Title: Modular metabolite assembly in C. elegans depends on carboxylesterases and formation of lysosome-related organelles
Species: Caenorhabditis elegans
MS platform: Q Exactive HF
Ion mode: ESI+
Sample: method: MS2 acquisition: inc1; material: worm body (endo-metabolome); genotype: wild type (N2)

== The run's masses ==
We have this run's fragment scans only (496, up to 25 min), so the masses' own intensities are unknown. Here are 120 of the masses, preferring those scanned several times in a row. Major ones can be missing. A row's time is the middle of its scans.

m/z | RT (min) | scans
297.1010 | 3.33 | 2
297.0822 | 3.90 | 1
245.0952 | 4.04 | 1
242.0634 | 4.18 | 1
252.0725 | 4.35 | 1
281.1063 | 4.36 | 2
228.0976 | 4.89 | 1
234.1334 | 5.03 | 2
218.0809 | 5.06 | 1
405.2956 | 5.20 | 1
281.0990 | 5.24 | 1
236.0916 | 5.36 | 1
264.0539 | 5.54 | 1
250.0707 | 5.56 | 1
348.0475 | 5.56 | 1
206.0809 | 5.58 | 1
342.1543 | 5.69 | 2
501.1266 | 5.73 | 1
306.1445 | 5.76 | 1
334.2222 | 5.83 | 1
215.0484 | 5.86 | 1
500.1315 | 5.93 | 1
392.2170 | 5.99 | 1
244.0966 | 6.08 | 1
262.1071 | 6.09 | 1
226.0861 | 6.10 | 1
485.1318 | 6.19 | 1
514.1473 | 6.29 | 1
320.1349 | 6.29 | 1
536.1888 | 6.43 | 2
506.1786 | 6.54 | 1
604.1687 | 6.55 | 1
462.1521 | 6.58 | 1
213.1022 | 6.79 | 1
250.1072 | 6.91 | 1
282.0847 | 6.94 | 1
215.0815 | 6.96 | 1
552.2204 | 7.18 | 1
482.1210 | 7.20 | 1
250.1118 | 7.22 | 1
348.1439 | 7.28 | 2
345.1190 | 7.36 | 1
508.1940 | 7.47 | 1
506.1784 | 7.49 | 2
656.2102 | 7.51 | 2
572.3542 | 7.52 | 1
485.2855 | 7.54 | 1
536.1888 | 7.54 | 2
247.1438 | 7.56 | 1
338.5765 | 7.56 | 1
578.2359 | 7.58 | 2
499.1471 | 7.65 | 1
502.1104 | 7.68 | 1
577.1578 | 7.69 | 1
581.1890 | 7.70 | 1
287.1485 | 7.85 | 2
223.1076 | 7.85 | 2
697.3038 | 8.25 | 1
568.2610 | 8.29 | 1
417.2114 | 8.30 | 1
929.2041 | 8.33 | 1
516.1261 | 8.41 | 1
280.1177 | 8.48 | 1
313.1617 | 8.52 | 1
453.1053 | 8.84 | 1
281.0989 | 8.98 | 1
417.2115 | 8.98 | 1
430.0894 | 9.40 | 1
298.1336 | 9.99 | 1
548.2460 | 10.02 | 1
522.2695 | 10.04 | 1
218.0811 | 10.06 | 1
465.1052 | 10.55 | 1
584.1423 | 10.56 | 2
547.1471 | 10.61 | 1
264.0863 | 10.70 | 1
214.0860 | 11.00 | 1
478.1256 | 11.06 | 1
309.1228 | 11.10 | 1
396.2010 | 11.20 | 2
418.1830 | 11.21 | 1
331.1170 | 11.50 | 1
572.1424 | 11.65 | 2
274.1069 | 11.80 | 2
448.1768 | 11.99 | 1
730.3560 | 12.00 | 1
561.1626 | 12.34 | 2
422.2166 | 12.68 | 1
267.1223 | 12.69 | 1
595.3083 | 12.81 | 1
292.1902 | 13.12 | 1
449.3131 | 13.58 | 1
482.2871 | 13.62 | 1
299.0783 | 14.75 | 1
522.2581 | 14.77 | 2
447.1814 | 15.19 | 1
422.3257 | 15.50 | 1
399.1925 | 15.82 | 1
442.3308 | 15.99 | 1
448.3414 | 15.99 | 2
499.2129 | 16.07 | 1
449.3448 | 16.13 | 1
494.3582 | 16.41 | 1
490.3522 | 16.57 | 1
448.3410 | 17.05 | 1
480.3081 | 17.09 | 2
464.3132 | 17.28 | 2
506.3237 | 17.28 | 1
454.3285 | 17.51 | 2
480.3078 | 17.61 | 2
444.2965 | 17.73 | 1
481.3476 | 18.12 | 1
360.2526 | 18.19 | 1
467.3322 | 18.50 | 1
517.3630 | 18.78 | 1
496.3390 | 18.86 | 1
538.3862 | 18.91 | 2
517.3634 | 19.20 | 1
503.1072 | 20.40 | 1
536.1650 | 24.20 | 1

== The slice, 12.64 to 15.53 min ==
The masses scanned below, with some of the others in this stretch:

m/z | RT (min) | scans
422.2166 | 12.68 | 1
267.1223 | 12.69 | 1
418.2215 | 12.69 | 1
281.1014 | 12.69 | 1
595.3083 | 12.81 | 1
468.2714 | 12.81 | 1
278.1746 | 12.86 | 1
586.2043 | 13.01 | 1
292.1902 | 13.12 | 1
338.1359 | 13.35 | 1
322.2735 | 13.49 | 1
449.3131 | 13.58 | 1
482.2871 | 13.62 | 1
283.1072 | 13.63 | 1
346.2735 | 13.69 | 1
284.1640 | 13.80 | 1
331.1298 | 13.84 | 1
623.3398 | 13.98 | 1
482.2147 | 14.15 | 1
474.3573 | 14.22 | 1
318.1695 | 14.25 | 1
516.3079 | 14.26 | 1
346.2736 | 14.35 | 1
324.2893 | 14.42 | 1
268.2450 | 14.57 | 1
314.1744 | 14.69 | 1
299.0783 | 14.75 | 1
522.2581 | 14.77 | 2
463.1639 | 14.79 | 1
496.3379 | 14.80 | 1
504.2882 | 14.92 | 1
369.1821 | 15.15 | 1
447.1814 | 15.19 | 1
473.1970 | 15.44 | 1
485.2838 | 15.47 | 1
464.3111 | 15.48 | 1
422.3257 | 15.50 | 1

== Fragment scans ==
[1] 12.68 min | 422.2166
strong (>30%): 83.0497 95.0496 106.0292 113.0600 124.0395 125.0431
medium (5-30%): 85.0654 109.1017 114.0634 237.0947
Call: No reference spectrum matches. No confident formula. By mass alone: 124.0395 C6H6NO2+, 113.0600 C6H9O2+, 109.1017 C8H13+, 95.0496 C6H7O+, 85.0654 C5H9O+, 83.0497 C5H7O+.

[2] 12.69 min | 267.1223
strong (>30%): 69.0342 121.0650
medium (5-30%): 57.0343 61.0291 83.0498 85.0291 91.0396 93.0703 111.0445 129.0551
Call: The ion is C14H19O5+.
Peak formulas, by exact mass:
57.0343 C3H5O+
61.0291 C2H5O2+
69.0342 C4H5O+
83.0498 C5H7O+
85.0291 C4H5O2+
91.0396 C3H7O3+
93.0703 C7H9+
111.0445 C6H7O2+
121.0650 C8H9O+
129.0551 C6H9O3+
Ranked candidates for C14H20O6 [M+H-H2O]+:
Cc1ccc(C2OC(CO)C(O)C(C(O)CO)O2)cc1: 0.06
Cc1ccc(C2OCC(O)C(C(O)C(O)CO)O2)cc1: 0.06
not listed: 0.88

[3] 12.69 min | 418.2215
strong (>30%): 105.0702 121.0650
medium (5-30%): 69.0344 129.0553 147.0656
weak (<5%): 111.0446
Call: Ion C22H29N5NaO2+; neutral C22H29N5O2, RDBE 11; structure open.
Peak formulas, by exact mass:
69.0344 C4H5O+
105.0702 C8H9+
121.0650 C8H9O+

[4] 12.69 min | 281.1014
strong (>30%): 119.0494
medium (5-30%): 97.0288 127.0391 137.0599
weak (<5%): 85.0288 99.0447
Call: The ion is C14H17O6+.
Peak formulas, by exact mass:
85.0288 C4H5O2+
97.0288 C5H5O2+
119.0494 C8H7O+
127.0391 C6H7O3+
137.0599 C8H9O2+

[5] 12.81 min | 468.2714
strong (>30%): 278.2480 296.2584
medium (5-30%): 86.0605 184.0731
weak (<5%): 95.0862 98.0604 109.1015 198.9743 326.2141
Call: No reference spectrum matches. No confident formula. By mass alone: 86.0605 C4H8NO+.

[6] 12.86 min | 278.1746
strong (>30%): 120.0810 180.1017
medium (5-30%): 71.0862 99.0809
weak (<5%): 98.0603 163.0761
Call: Tentatively Phe-C7:0, CCCCCCC(=O)NC(Cc1ccccc1)C(=O)O or a related isomer (C16H23NO3, [M+H]+). Likely class: Carboxylic acids and derivatives.
Peak formulas, by exact mass:
71.0862 C5H11+
99.0809 C6H11O+
120.0810 C8H10N+
163.0761 C10H11O2+
180.1017 C10H14NO2+ loss of C6H10O

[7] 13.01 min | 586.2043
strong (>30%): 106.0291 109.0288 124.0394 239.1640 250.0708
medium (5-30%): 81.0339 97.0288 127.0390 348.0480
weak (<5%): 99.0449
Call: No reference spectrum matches. No confident formula. By mass alone: 124.0394 C6H6NO2+, 109.0288 C6H5O2+, 97.0288 C5H5O2+, 81.0339 C5H5O+.

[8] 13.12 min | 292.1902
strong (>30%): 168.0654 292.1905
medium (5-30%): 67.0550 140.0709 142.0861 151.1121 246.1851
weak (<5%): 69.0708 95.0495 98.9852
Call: The ion is C17H26NO3+.
Peak formulas, by exact mass:
67.0550 C5H7+
69.0708 C5H9+
95.0495 C6H7O+
140.0709 C7H10NO2+
142.0861 C7H12NO2+
151.1121 C10H15O+
168.0654 C8H10NO3+
292.1905 precursor
Ranked candidates for C17H25NO3 [M+H]+:
CCCCCC=CC=CC(O)=C1C(=O)C(CC)N(C)C1=O (in silico): 0.10
not listed: 0.90

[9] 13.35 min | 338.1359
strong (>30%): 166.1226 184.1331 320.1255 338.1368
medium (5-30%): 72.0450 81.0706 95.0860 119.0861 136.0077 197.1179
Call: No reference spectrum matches. No confident formula. Precursor loses H2O to 320.1255, C2H8NO4P to 197.1179. By mass alone: 119.0861 C9H11+, 95.0860 C7H11+, 81.0706 C6H9+, 72.0450 C3H6NO+.

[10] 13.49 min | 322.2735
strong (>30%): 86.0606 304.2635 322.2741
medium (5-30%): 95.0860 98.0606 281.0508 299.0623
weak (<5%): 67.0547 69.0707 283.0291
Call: The ion is C20H36NO2+.

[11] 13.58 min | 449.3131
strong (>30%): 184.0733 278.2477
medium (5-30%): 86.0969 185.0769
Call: Ion formula probably C22H46N2O5P+.
Peak formulas, by exact mass:
86.0969 C5H12N+
184.0733 C5H15NO4P+

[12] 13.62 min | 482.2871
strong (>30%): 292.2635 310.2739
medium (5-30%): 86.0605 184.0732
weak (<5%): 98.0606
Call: Ion formula probably C22H45NO8P+.

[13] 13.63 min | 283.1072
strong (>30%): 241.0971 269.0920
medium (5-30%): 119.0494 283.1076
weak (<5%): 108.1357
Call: C16H15N2O3+; most likely C16H14N2O3 as [M+H]+. No structure assigned.

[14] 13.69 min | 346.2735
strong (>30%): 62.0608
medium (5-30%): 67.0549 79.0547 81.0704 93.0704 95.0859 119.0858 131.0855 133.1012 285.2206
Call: Lipid: NAE 20:5 (C22H35NO2, [M+H]+).
Peak formulas, by exact mass:
62.0608 C2H8NO+
67.0549 C5H7+
79.0547 C6H7+
81.0704 C6H9+
93.0704 C7H9+
95.0859 C7H11+
119.0858 C9H11+
131.0855 C10H11+
133.1012 C10H13+

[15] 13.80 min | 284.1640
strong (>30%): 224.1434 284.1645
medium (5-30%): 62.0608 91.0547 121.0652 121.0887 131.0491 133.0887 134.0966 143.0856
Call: The ion is C18H22NO2+. Likely class: Carboxylic acids and derivatives.
Peak formulas, by exact mass:
62.0608 C2H8NO+
91.0547 C7H7+
121.0652 C8H9O+
121.0887 C8H11N+•
131.0491 C9H7O+
134.0966 C9H12N+
143.0856 C11H11+
224.1434 C16H18N+ loss of C2H4O2
284.1645 precursor

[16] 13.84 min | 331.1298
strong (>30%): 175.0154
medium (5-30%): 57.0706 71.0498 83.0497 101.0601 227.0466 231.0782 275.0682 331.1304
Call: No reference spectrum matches. Candidate ion formulas, none certain: C12H24N2NaO5S+, score 0.18. Precursor loses C4H8 to 275.0682. By mass alone: 101.0601 C5H9O2+, 83.0497 C5H7O+, 71.0498 C4H7O+, 57.0706 C4H9+.

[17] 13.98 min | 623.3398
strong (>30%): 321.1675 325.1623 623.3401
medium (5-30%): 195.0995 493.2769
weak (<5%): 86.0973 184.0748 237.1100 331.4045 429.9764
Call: Ion formula probably C31H52NaO11+.
Peak formulas, by exact mass:
195.0995 C9H16NaO3+
237.1100 C11H18NaO4+
321.1675 C16H26NaO5+
325.1623 C15H26NaO6+
623.3401 precursor

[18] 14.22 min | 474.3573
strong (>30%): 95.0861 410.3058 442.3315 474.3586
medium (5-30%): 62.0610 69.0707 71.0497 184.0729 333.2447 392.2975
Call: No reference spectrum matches. No confident formula. By mass alone: 95.0861 C7H11+, 71.0497 C4H7O+, 69.0707 C5H9+.

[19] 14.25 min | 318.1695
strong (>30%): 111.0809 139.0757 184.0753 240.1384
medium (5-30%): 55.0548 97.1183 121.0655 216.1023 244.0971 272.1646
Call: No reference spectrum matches. No confident formula. Precursor loses CH2O2 to 272.1646. By mass alone: 121.0655 C8H9O+, 111.0809 C7H11O+, 55.0548 C4H7+.

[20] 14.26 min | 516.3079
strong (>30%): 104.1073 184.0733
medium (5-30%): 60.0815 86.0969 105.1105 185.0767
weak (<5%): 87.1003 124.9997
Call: Level 3: LPC 18:4 | C26H46NO7P | [M+H]+.
Peak formulas, by exact mass:
60.0815 C3H10N+
86.0969 C5H12N+
104.1073 C5H14NO+
124.9997 C2H6O4P+
184.0733 C5H15NO4P+

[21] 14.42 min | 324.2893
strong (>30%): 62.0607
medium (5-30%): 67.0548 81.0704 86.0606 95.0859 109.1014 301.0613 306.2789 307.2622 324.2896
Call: NAE 18:2, C20H37NO2, [M+H]+; N-acylethanolamine by its class-specific fragments. The chain is known only by its carbons and double bonds.
Peak formulas, by exact mass:
62.0607 C2H8NO+
67.0548 C5H7+
81.0704 C6H9+
86.0606 C4H8NO+
95.0859 C7H11+
109.1014 C8H13+
324.2896 precursor

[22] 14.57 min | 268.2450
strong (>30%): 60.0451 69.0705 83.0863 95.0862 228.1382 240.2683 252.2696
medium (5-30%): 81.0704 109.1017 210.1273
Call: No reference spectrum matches. No confident formula. By mass alone: 60.0451 C2H6NO+.

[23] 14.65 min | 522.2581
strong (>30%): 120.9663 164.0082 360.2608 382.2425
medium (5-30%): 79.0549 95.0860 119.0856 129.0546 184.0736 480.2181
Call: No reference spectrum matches. No confident formula. By mass alone: 119.0856 C9H11+, 95.0860 C7H11+, 79.0549 C6H7+.

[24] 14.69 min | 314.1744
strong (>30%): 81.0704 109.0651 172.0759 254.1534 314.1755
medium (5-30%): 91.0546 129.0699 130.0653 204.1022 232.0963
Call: Ion formula probably C19H24NO3+.
Peak formulas, by exact mass:
81.0704 C6H9+
91.0546 C7H7+
109.0651 C7H9O+
129.0699 C10H9+
130.0653 C9H8N+
172.0759 C11H10NO+
204.1022 C12H14NO2+
314.1755 precursor

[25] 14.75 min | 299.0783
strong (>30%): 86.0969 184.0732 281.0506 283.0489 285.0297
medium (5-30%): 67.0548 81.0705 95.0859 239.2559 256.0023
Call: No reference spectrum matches. No confident formula. By mass alone: 95.0859 C7H11+, 86.0969 C5H12N+, 81.0705 C6H9+, 67.0548 C5H7+.

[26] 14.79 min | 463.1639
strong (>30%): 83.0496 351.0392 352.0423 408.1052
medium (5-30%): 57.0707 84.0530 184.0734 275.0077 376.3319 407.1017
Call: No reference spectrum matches. No confident formula. By mass alone: 83.0496 C5H7O+, 57.0707 C4H9+.

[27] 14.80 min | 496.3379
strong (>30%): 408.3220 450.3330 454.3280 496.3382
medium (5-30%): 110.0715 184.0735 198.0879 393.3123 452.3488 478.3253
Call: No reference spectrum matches. Candidate ion formulas, none certain: C26H46N3O6+, score 0.83. If right, neutral C26H45N3O6, [M+H]+. Assuming C26H46N3O6+: fragments: 454.3280 C24H44N3O5+, 452.3488 C25H46N3O4+, 450.3330 C25H44N3O4+, 393.3123 C23H41N2O3+, 198.0879 C8H12N3O3+, 110.0715 C5H8N3+. Precursor loses C2H2O to 454.3280, CH2O2 to 450.3330.

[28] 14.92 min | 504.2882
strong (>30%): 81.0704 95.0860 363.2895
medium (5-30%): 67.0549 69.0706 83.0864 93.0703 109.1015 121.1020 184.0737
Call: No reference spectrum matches. No confident formula. By mass alone: 121.1020 C9H13+, 109.1015 C8H13+, 95.0860 C7H11+, 93.0703 C7H9+, 83.0864 C6H11+, 81.0704 C6H9+, 69.0706 C5H9+, 67.0549 C5H7+.

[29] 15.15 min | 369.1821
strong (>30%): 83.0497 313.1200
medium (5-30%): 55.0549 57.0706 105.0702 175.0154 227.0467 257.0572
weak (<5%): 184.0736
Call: Ion formula probably C19H30O5P+.
Peak formulas, by exact mass:
55.0549 C4H7+
57.0706 C4H9+
83.0497 C5H7O+
105.0702 C8H9+
175.0154 C6H8O4P+
227.0467 C10H12O4P+
313.1200 C15H22O5P+ loss of C4H8
Ranked candidates for C19H29O5P [M+H]+:
CC(C)(C)c1ccc(OP2(=O)OCC3(COC3)CO2)c(C(C)(C)C)c1 (in silico): 0.14
not listed: 0.86

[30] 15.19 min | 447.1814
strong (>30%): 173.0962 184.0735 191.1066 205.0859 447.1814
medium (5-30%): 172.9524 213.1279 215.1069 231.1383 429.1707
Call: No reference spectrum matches. No confident formula.

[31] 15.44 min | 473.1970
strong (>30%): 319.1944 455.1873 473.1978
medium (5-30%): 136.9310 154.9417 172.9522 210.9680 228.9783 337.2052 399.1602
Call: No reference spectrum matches. Candidate ion formulas, none certain: C23H35Cl2N2O4+, score 0.20. Precursor loses H2O to 455.1873.

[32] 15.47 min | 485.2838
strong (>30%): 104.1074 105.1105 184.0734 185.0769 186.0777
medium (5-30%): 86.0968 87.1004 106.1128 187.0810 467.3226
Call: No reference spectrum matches. No confident formula. By mass alone: 104.1074 C5H14NO+, 86.0968 C5H12N+. Commonly read as 104.1074 (choline), though other structures fit.

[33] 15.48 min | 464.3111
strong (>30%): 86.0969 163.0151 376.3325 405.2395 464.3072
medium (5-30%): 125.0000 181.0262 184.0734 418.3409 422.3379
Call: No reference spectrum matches. Candidate ion formulas, none certain: C25H42N3O5+, score 0.09. Precursor loses C3H9N to 405.2395. By mass alone: 86.0969 C5H12N+.

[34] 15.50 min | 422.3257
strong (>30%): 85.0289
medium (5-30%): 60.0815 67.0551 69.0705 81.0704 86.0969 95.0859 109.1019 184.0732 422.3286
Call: The ion is C25H44NO4+. Likely class: Fatty Acyls.
Peak formulas, by exact mass:
60.0815 C3H10N+
67.0551 C5H7+
69.0705 C5H9+
81.0704 C6H9+
85.0289 C4H5O2+
86.0969 C5H12N+
95.0859 C7H11+
109.1019 C8H13+
422.3286 precursor

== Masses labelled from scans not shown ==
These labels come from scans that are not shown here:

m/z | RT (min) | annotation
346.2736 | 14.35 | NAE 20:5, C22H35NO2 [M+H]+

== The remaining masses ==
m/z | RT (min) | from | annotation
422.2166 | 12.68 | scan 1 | not assigned
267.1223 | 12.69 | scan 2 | C14H19O5+
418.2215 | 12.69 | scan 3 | C22H29N5NaO2+
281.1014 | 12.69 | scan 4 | C14H17O6+
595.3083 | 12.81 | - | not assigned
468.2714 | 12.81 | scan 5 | not assigned
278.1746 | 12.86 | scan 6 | tentatively Phe-C7:0 or an isomer, C16H23NO3 [M+H]+
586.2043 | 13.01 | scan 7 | not assigned
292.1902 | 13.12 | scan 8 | C17H26NO3+
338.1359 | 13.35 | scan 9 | not assigned
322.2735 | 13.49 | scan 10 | probably C20H36NO2+
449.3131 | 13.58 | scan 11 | tentatively C22H46N2O5P+
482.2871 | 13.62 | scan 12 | tentatively C22H45NO8P+
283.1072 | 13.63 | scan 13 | probably C16H14N2O3 [M+H]+
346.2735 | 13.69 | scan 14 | NAE 20:5, C22H35NO2 [M+H]+
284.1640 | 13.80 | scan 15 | C18H22NO2+
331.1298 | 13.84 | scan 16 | not assigned
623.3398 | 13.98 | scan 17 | tentatively C31H52NaO11+
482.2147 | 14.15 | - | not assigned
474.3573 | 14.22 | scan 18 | not assigned
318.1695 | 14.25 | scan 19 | not assigned
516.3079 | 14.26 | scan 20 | LPC 18:4, C26H46NO7P [M+H]+
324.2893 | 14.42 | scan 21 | NAE 18:2, C20H37NO2 [M+H]+
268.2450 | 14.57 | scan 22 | not assigned
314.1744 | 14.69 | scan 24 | tentatively C19H24NO3+
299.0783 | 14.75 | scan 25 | not assigned
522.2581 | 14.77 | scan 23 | not assigned
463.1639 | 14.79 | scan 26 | not assigned
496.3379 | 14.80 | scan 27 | not assigned
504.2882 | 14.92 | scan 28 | not assigned
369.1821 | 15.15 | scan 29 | tentatively C19H30O5P+
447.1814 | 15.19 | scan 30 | not assigned
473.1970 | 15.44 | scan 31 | not assigned
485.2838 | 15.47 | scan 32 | not assigned
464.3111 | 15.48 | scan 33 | not assigned
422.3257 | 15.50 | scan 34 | C25H44NO4+